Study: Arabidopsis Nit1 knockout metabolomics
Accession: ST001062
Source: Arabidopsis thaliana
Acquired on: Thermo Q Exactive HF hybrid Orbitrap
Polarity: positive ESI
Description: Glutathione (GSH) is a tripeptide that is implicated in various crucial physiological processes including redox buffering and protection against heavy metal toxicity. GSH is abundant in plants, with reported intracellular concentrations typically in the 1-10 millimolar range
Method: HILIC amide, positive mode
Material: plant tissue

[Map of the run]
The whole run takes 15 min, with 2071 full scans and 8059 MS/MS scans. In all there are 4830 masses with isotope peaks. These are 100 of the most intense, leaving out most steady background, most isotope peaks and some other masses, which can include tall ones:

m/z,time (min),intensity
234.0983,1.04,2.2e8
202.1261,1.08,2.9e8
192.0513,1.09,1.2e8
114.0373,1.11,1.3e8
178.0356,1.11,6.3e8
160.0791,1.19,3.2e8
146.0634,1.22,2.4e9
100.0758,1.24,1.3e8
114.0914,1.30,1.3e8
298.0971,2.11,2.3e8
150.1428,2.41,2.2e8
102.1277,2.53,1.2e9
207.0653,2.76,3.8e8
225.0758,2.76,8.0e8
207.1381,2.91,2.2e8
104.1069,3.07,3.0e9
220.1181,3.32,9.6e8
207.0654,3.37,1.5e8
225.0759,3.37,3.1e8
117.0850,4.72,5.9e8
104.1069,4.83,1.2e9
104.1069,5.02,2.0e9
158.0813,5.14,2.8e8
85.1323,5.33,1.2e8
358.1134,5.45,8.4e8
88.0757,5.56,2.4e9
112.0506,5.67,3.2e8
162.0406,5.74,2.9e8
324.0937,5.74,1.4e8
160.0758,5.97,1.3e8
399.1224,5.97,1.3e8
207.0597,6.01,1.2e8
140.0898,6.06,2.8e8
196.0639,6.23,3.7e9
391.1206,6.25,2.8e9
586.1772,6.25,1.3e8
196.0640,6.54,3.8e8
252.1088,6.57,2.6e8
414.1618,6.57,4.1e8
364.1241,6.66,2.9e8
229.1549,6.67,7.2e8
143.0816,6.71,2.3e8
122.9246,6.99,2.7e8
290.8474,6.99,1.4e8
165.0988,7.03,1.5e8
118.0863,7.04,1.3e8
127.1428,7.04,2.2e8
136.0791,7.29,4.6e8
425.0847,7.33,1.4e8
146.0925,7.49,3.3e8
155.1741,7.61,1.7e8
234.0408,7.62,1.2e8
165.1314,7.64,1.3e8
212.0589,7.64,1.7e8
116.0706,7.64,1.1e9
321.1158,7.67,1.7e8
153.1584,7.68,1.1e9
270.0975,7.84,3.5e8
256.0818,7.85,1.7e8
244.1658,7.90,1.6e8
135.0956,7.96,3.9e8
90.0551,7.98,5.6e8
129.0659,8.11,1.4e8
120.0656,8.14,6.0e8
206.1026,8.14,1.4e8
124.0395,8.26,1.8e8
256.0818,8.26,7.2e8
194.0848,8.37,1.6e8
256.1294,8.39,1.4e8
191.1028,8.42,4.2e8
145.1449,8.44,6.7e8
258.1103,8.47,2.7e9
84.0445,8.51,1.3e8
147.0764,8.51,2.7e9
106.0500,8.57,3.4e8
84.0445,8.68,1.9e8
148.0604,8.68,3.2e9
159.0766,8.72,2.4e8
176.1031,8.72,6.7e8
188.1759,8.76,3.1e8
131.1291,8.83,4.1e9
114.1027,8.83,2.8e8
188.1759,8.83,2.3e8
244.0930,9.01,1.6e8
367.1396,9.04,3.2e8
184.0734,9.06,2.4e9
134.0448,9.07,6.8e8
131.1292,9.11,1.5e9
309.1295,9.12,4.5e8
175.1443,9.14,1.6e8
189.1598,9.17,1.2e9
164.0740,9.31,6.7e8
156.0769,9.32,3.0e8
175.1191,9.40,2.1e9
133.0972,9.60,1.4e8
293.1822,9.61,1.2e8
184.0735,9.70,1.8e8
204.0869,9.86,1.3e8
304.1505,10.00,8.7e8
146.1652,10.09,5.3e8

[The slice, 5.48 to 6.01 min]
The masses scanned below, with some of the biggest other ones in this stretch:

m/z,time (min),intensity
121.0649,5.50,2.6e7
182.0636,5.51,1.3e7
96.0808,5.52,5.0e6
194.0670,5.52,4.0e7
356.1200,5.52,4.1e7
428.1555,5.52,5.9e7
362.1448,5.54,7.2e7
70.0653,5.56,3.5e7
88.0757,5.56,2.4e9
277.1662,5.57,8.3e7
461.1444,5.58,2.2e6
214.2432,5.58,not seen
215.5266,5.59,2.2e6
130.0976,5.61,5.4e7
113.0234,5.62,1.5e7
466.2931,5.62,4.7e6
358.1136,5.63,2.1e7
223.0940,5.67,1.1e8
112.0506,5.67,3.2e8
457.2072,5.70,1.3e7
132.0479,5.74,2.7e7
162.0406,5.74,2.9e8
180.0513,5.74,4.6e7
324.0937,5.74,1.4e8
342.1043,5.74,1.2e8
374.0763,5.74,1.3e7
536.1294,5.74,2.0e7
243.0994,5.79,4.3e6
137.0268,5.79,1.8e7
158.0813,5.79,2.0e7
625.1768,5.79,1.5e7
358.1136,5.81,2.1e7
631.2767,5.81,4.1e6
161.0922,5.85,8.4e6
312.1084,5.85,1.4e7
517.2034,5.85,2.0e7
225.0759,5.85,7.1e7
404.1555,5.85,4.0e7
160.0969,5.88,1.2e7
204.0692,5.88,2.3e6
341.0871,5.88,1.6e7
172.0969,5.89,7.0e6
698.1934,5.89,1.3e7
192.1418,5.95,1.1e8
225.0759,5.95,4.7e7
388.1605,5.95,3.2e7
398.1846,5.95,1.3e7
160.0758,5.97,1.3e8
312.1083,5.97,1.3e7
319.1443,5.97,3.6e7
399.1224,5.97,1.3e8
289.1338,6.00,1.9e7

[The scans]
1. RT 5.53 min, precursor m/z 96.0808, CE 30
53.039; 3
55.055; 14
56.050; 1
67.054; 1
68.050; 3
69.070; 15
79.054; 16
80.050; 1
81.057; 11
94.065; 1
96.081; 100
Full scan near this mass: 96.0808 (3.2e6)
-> Composition C6H10N+; not identified further.
Peaks: 96.081 precursor; 80.050 C5H6N+ (loss of CH4); 79.054 C6H7+ (loss of NH3); 69.070 C5H9+ (loss of HCN); 68.050 C4H6N+ (loss of C2H4); 67.054 C5H7+ (loss of CH3N); 56.050 C3H6N+ (loss of C3H4); 55.055 C4H7+ (loss of C2H3N); 53.039 C4H5+ (loss of C2H5N)

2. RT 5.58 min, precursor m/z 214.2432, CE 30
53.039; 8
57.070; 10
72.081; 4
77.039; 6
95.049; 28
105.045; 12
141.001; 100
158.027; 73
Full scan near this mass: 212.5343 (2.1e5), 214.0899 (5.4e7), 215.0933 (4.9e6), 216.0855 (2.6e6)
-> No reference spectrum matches. Formula: undetermined.

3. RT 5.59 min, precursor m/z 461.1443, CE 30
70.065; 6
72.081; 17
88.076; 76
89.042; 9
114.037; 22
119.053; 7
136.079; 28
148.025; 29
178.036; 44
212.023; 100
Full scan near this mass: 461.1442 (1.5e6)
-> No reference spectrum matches. Formula: undetermined. By mass alone: 88.076 C4H10NO+, 72.081 C4H10N+, 70.065 C4H8N+.

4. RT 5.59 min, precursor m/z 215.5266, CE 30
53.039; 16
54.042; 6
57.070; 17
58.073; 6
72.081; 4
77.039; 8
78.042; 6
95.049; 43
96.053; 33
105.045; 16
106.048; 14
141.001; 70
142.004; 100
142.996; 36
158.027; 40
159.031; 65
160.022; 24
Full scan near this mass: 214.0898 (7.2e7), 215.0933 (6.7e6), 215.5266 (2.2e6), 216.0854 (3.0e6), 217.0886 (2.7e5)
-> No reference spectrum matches. Formula: undetermined. The spectrum may be mixed.

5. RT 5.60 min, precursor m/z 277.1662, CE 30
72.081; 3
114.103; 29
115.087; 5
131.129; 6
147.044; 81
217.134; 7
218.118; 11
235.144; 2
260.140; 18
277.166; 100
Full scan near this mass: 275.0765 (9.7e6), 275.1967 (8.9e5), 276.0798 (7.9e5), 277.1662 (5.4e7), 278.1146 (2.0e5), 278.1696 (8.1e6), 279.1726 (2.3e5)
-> C14H20N4O2, [M+H]+: Coumaroyl agmatine or an isomer (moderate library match). NC(N)=NCCCCNC(=O)C=Cc1ccc(O)cc1. (Phenylpropanoids and polyketides / Cinnamic acids and derivatives).
Peaks: 277.166 precursor; 260.140 C14H18N3O2+ (loss of NH3); 235.144 C13H19N2O2+ (loss of CH2N2); 218.118 C13H16NO2+ (loss of CH5N3); 217.134 C13H17N2O+ (loss of CH4N2O); 147.044 C9H7O2+ (loss of C5H14N4); 131.129 C5H15N4+ (loss of C9H6O2); 115.087 C5H11N2O+ (loss of C9H10N2O); 114.103 C5H12N3+ (loss of C9H9NO2); 72.081 C4H10N+

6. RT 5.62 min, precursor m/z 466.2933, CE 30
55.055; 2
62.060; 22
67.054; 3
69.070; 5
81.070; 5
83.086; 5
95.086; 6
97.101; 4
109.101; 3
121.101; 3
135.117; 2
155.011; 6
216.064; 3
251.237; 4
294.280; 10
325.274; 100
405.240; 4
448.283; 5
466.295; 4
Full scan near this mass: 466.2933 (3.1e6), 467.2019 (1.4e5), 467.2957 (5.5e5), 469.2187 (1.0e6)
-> [M+H]+ of LPE 17:1, C22H44NO7P (rule-based lipid annotation).
Peaks: 466.295 precursor; 448.283 C22H43NO6P+ (loss of H2O); 325.274 C20H37O3+ (loss of C2H8NO4P); 294.280 C19H36NO+ (loss of C3H9O6P); 251.237 C17H31O+; 155.011 C3H8O5P+; 95.086 C7H11+; 83.086 C6H11+; 81.070 C6H9+; 69.070 C5H9+; 62.060 C2H8NO+

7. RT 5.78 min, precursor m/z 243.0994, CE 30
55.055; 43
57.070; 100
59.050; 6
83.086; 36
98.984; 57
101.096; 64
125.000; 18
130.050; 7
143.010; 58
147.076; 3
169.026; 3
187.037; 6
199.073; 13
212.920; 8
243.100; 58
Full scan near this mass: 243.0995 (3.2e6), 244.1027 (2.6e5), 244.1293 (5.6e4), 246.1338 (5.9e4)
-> Likely 2-butoxyethyl 2-hydroxyethyl hydrogen phosphate, CCCCOCCOP(=O)(O)OCCO (C8H19O6P, [M+H]+). Class: Organic phosphoric acids and derivatives.
Peaks: 243.100 precursor; 199.073 C6H16O5P+ (loss of C2H4O); 187.037 C4H12O6P+ (piece *OCCOP(=O)(O)OCCO); 143.010 C2H8O5P+ (loss of C6H12O); 125.000 C2H6O4P+ (loss of C6H14O2); 101.096 C6H13O+ (piece *CCOCCCC); 98.984 H4O4P+ (loss of C8H16O2); 83.086 C6H11+; 59.050 C3H7O+ (loss of C5H13O5P); 57.070 C4H9+ (piece *CCCC); 55.055 C4H7+
Structure candidates for C8H19O6P [M+H]+, most likely first: 0.70 2-butoxyethyl 2-hydroxyethyl hydrogen phosphate, CCCCOCCOP(=O)(O)OCCO; 0.05 2-(2-butoxyethoxy)ethyl dihydrogen phosphate, CCCCOCCOCCOP(=O)(O)O; 0.25 not listed

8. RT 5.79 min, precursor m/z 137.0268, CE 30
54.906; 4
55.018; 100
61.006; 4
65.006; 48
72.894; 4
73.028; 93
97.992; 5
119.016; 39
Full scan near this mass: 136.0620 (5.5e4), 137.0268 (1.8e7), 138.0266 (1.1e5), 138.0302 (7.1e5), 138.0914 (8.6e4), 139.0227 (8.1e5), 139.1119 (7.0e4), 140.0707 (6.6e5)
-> Likely 3-methylsulfinylpropanoic acid, C[S+]([O-])CCC(=O)O (C4H8O3S, [M+H]+). Class: Sulfoxides.
Peaks: 119.016 C4H7O2S+ (loss of H2O); 73.028 C3H5O2+ (loss of CH4OS); 65.006 CH5OS+ (loss of C3H4O2); 55.018 C3H3O+
Structure candidates for C4H8O3S [M+H]+, most likely first: 0.72 3-methylsulfinylpropanoic acid, C[S+]([O-])CCC(=O)O; 0.28 not listed

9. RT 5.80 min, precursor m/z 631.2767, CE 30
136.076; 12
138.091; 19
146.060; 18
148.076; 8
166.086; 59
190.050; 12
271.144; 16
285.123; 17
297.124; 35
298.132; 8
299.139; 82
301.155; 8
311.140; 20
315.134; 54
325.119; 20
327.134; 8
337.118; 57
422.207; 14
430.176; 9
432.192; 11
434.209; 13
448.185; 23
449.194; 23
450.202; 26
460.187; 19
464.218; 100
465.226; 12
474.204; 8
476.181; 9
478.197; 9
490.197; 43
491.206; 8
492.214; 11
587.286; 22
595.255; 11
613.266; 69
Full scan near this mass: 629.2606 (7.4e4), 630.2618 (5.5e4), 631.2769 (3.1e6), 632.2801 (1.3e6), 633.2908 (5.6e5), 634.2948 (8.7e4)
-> [M+H]+ of C34H38N4O8; a weak lead is Brassica napus non-fluorescent chlorophyll catabolite 3, C=CC1=C(C)C(Cc2[nH]c(C3c4[nH]c(Cc5[nH]c(C=O)c(C)c5CCO)c(C)c4C(=O)C3C(=O)O)c(CCC(=O)O)c2C)NC1=O or something close to it. Class: Tetrapyrroles and derivatives.
Peaks: 613.266 C34H37N4O7+ (loss of H2O); 595.255 C34H35N4O6+ (loss of 2 H2O); 587.286 C33H39N4O6+ (loss of CO2); 492.214 C27H30N3O6+ (loss of C7H9NO2); 490.197 C27H28N3O6+ (loss of C7H11NO2); 478.197 C26H28N3O6+ (loss of C8H11NO2); 476.181 C26H26N3O6+ (loss of C8H13NO2); 474.204 C27H28N3O5+ (loss of C7H11NO3); 465.226 C26H31N3O5+•; 464.218 C26H30N3O5+ (loss of C8H9NO3); 460.187 C26H26N3O5+ (loss of C8H13NO3); 450.202 C25H28N3O5+ (loss of C9H11NO3); 449.194 C25H27N3O5+•; 448.185 C22H28N2O8+•; 434.209 C25H28N3O4+ (loss of C9H11NO4); 432.192 C25H26N3O4+ (loss of C9H13NO4); 430.176 C25H24N3O4+; 422.207 C24H28N3O4+; 337.118 C19H17N2O4+; 327.134 C18H19N2O4+; 325.119 C18H17N2O4+; 315.134 C17H19N2O4+; 311.140 C18H19N2O3+; 301.155 C17H21N2O3+; 299.139 C17H19N2O3+; 297.124 C17H17N2O3+; 285.123 C16H17N2O3+; 271.144 C16H19N2O2+; 190.050 C10H8NO3+; 166.086 C9H12NO2+; 148.076 C9H10NO+; 146.060 C9H8NO+; 138.091 C8H12NO+; 136.076 C8H10NO+
Structure candidates for C34H38N4O8 [M+H]+, most likely first: 0.42 Brassica napus non-fluorescent chlorophyll catabolite 3, C=CC1=C(C)C(Cc2[nH]c(C3c4[nH]c(Cc5[nH]c(C=O)c(C)c5CCO)c(C)c4C(=O)C3C(=O)O)c(CCC(=O)O)c2C)NC1=O; 0.58 not listed

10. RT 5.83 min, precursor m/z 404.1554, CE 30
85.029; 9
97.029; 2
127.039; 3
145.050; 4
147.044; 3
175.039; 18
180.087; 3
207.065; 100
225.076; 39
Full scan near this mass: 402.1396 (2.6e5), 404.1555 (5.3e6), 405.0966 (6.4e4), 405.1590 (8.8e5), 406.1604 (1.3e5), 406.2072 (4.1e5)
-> [M+NH4]+ of C17H22O10; a weak lead is Sinapic acid O-glucoside, COc1cc(C=CC(=O)O)cc(OC)c1OC1OC(CO)C(O)C(O)C1O or something close to it. Class: Organooxygen compounds.
Peaks: 225.076 C11H13O5+ (loss of C6H13NO5); 207.065 C11H11O4+ (loss of C6H15NO6); 175.039 C10H7O3+; 145.050 C6H9O4+; 85.029 C4H5O2+
Structure candidates for C17H22O10 [M+NH4]+, most likely first: 0.26 Sinapic acid O-glucoside, COc1cc(C=CC(=O)O)cc(OC)c1OC1OC(CO)C(O)C(O)C1O; 0.26 Sinapoylhexoside, COc1cc(C=CC(=O)OC2OC(CO)C(O)C(O)C2O)cc(OC)c1O; 0.48 not listed

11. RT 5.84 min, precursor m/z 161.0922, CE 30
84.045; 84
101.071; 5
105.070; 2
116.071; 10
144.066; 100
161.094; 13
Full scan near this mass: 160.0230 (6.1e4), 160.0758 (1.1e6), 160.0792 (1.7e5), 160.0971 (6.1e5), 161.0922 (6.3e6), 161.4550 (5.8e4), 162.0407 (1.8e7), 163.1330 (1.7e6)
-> [M+H]+ of C6H12N2O3; best candidate, uncertain: Methyl 2,5-diamino-5-oxopentanoate, COC(=O)C(N)CCC(N)=O. Class: Carboxylic acids and derivatives.
Peaks: 144.066 C6H10NO3+ (loss of NH3); 116.071 C5H10NO2+ (loss of CH3NO); 101.071 C4H9N2O+ (loss of C2H4O2); 84.045 C4H6NO+ (loss of C2H7NO2)
Structure candidates for C6H12N2O3 [M+H]+, most likely first: 0.64 Methyl 2,5-diamino-5-oxopentanoate, COC(=O)C(N)CCC(N)=O; 0.36 not listed

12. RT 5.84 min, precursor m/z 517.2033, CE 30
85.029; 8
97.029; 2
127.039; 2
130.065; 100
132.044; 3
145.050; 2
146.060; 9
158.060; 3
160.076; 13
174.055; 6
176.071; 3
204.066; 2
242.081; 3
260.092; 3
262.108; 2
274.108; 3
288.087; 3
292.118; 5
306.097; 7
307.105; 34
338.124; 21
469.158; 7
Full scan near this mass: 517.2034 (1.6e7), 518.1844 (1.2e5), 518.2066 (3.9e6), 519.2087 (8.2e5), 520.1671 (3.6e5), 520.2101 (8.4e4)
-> [M+NH4]+ of C22H29NO12; a weak lead is O=C(O)Cc1cn(C2OC(CO)C(O)C(O)C2OC2OC(CO)C(O)C(O)C2O)c2ccccc12 or something close to it.
Peaks: 338.124 C16H20NO7+ (loss of C6H13NO5); 307.105 C15H17NO6+•; 306.097 C15H16NO6+; 292.118 C15H18NO5+; 174.055 C10H8NO2+; 160.076 C10H10NO+; 146.060 C9H8NO+; 130.065 C9H8N+; 85.029 C4H5O2+

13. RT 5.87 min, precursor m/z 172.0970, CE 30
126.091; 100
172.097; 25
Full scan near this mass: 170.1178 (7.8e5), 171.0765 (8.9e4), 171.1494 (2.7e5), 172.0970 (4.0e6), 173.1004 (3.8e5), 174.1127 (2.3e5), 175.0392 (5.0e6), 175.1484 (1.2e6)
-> Ion C8H14NO3+, likely [M+H]+ of C8H13NO3; structure open. A better scan would help confirm this.
Peaks: 172.097 precursor; 126.091 C7H12NO+ (loss of CH2O2)
Structure candidates for C8H13NO3 [M+H]+, most likely first: 0.36 Levetiracetam acid, CCC(C(=O)O)N1CCCC1=O; 0.04 2-hexenoylglycine, CCCC=CC(=O)C(N)C(=O)O; 0.60 not listed

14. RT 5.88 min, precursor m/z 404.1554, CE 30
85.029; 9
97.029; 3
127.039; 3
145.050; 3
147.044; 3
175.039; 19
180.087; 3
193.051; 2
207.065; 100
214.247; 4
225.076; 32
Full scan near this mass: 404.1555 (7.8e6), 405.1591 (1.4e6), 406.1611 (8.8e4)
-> [M+NH4]+ of C17H22O10; a weak lead is Sinapic acid O-glucoside, COc1cc(C=CC(=O)O)cc(OC)c1OC1OC(CO)C(O)C(O)C1O or something close to it. Class: Organooxygen compounds.
Peaks: 225.076 C11H13O5+ (loss of C6H13NO5); 207.065 C11H11O4+ (loss of C6H15NO6); 175.039 C10H7O3+; 85.029 C4H5O2+
Structure candidates for C17H22O10 [M+NH4]+, most likely first: 0.26 Sinapic acid O-glucoside, COc1cc(C=CC(=O)O)cc(OC)c1OC1OC(CO)C(O)C(O)C1O; 0.26 Sinapoylhexoside, COc1cc(C=CC(=O)OC2OC(CO)C(O)C(O)C2O)cc(OC)c1O; 0.48 not listed

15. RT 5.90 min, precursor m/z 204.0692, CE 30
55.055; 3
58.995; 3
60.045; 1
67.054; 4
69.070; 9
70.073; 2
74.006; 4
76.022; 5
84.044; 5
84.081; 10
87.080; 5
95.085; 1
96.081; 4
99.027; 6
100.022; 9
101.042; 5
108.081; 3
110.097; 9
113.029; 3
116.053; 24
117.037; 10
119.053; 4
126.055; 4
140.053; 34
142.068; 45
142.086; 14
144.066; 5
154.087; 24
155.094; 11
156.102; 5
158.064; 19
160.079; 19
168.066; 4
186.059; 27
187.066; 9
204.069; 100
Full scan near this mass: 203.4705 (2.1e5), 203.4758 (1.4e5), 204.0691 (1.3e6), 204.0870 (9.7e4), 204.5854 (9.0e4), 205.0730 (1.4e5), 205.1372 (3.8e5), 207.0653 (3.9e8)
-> Best ion formula, uncertain: C8H14NO3S+.
Peaks: 204.069 precursor; 186.059 C8H12NO2S+ (loss of H2O); 168.066 C8H10NO3+; 160.079 C7H14NOS+ (loss of CO2); 158.064 C7H12NOS+ (loss of CH2O2); 156.102 C8H14NO2+ (loss of OS); 154.087 C8H12NO2+ (loss of H2OS); 144.066 C6H10NO3+ (loss of C2H4S); 142.086 C7H12NO2+ (loss of CH2OS); 142.068 C7H12NS+ (loss of CH2O3); 140.053 C7H10NS+ (loss of CH2O2 + H2O); 126.055 C6H8NO2+ (loss of C2H6OS); 119.053 C5H11OS+ (loss of C3H3NO2); 117.037 C5H9OS+ (loss of C3H5NO2); 116.053 C5H10NS+ (loss of C3H4O3); 110.097 C7H12N+ (loss of CH2O3S); 108.081 C7H10N+ (loss of CH4O3S); 101.042 C5H9S+ (loss of C3H5NO3); 100.022 C4H6NS+ (loss of C4H8O3); 99.027 C5H7S+ (loss of C3H7NO3); 96.081 C6H10N+ (loss of C2H4O3S); 87.080 C5H11O+ (loss of C3H3NO2S); 84.081 C5H10N+ (loss of C3H4O3S); 84.044 C4H6NO+ (loss of C4H8O2S); 76.022 C2H6NS+ (loss of C6H8O3); 74.006 C2H4NS+ (loss of C6H10O3); 69.070 C5H9+ (loss of C3H5NO3S); 67.054 C5H7+ (loss of C3H7NO3S); 58.995 C2H3S+ (loss of C6H11NO3); 55.055 C4H7+ (loss of C4H7NO3S)

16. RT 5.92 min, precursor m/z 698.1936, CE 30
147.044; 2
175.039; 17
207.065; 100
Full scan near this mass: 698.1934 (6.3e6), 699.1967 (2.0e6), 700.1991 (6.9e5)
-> Ion C30H36NO18+, likely [M+NH4]+ of C30H32O18; structure open.
Peaks: 207.065 C11H11O4+; 175.039 C10H7O3+

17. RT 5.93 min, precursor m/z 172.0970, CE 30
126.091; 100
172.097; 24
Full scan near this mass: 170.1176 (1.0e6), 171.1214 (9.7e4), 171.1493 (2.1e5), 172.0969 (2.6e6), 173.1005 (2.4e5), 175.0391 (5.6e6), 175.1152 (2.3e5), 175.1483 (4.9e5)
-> Ion C8H14NO3+, likely [M+H]+ of C8H13NO3; structure open. Class: Carboxylic acids and derivatives.
Peaks: 172.097 precursor; 126.091 C7H12NO+ (loss of CH2O2)
Structure candidates for C8H13NO3 [M+H]+, most likely first: 0.40 Levetiracetam acid, CCC(C(=O)O)N1CCCC1=O; 0.04 2-hexenoylglycine, CCCC=CC(=O)C(N)C(=O)O; 0.56 not listed

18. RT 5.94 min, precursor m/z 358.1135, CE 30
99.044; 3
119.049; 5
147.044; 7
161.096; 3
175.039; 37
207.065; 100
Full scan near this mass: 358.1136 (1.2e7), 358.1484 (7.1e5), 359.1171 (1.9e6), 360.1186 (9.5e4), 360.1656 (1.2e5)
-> [M+NH4]+ of C15H16O9; best candidate, uncertain: Sinapoyl malate, COc1cc(C=CC(=O)OC(CC(=O)O)C(=O)O)cc(OC)c1O. Class: Cinnamic acids and derivatives.
Peaks: 207.065 C11H11O4+ (loss of C4H9NO5); 175.039 C10H7O3+ (loss of C5H13NO6); 147.044 C9H7O2+; 119.049 C8H7O+
Structure candidates for C15H16O9 [M+NH4]+, most likely first: 0.55 Sinapoyl malate, COc1cc(C=CC(=O)OC(CC(=O)O)C(=O)O)cc(OC)c1O; 0.45 not listed

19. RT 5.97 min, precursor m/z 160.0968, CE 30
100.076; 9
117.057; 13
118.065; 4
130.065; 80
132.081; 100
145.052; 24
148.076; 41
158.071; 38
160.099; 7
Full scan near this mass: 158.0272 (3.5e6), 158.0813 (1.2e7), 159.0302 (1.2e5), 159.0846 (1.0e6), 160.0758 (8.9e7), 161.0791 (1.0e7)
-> Composition C7H14NO3+; not identified further. A better scan would help confirm this. The spectrum may be mixed.

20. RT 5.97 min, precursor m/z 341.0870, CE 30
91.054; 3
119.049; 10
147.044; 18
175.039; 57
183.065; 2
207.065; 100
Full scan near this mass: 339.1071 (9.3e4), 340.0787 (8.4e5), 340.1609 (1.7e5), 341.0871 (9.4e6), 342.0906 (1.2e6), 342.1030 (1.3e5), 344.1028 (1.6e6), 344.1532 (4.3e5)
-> Appears at about the same time as scan 18, and together they fit one molecule, C15H16O9, as [M+NH4]+ there and [M+H]+ here. [M+H]+ of Sinapoyl malate (C15H16O9); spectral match. COc1cc(C=CC(=O)OC(CC(=O)O)C(=O)O)cc(OC)c1O Isomers are not excluded. (Phenylpropanoids and polyketides / Cinnamic acids and derivatives).
Peaks: 207.065 C11H11O4+ (piece *C(=O)C=Cc1cc(OC)c(O)c(OC)c1); 175.039 C10H7O3+ (loss of C5H10O6); 147.044 C9H7O2+ coumaroyl acylium; 119.049 C8H7O+; 91.054 C7H7+ benzyl/tropylium

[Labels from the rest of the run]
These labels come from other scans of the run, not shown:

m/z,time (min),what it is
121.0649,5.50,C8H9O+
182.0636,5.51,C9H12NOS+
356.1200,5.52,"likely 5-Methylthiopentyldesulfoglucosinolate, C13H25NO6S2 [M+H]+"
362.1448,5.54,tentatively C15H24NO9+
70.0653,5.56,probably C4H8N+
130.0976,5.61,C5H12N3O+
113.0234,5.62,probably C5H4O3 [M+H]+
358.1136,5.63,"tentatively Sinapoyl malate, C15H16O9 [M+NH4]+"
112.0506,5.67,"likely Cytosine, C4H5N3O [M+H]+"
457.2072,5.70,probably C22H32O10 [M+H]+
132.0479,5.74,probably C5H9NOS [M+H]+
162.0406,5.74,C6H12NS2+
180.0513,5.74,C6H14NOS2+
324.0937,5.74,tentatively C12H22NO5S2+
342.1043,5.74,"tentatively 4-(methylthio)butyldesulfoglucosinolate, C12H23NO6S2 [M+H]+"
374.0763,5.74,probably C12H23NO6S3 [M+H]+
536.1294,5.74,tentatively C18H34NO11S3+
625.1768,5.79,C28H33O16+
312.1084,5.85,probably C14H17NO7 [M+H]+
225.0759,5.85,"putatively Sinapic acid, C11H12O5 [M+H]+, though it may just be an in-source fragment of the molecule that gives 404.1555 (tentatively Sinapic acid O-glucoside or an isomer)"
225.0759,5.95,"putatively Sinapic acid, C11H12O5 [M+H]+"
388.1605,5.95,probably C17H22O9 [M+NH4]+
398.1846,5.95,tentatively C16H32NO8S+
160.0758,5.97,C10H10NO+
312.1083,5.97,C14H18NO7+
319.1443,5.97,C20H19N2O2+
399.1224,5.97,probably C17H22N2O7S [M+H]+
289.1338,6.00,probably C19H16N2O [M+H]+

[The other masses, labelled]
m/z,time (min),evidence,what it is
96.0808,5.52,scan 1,C6H10N+
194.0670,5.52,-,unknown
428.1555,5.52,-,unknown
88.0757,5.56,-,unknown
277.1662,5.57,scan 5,"tentatively Coumaroyl agmatine or an isomer, C14H20N4O2 [M+H]+"
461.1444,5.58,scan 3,unknown
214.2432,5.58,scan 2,unknown
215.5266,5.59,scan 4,unknown
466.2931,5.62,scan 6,"LPE 17:1, C22H44NO7P [M+H]+"
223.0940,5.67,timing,probably [2M+H]+ of the molecule that gives 112.0506 (likely Cytosine)
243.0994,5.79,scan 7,"likely 2-butoxyethyl 2-hydroxyethyl hydrogen phosphate, C8H19O6P [M+H]+, usually a lab contaminant"
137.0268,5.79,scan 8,"likely 3-methylsulfinylpropanoic acid, C4H8O3S [M+H]+"
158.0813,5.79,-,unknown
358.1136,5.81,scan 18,"tentatively Sinapoyl malate, C15H16O9 [M+NH4]+"
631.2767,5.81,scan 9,"tentatively Brassica napus non-fluorescent chlorophyll catabolite 3 or an isomer, C34H38N4O8 [M+H]+"
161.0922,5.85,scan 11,"tentatively Methyl 2,5-diamino-5-oxopentanoate, C6H12N2O3 [M+H]+"
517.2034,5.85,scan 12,"tentatively O=C(O)Cc1cn(C2OC(CO)C(O)C(O)C2OC2OC(CO)C(O)C(O)C2O)c2ccccc12 or an isomer, C22H29NO12 [M+NH4]+"
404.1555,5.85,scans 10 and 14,"tentatively Sinapic acid O-glucoside or an isomer, C17H22O10 [M+NH4]+"
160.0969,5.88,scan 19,probably C7H14NO3+ (the spectrum may be mixed)
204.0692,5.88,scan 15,tentatively C8H14NO3S+
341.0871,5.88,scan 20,"putatively Sinapoyl malate, C15H16O9 [M+H]+"
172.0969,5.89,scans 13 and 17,probably C8H13NO3 [M+H]+
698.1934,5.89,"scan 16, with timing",probably [2M+NH4]+ of the molecule that gives 341.0871 (putatively Sinapoyl malate)
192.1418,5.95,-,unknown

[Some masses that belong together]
- At 5.67 min, 2 masses probably come from one molecule, likely Cytosine (C4H5N3O): 112.0506 [M+H]+ and 223.0940 [2M+H]+.
- At 5.88 min, 2 masses probably come from one molecule, putatively Sinapoyl malate (C15H16O9): 341.0871 [M+H]+ and 698.1934 [2M+NH4]+.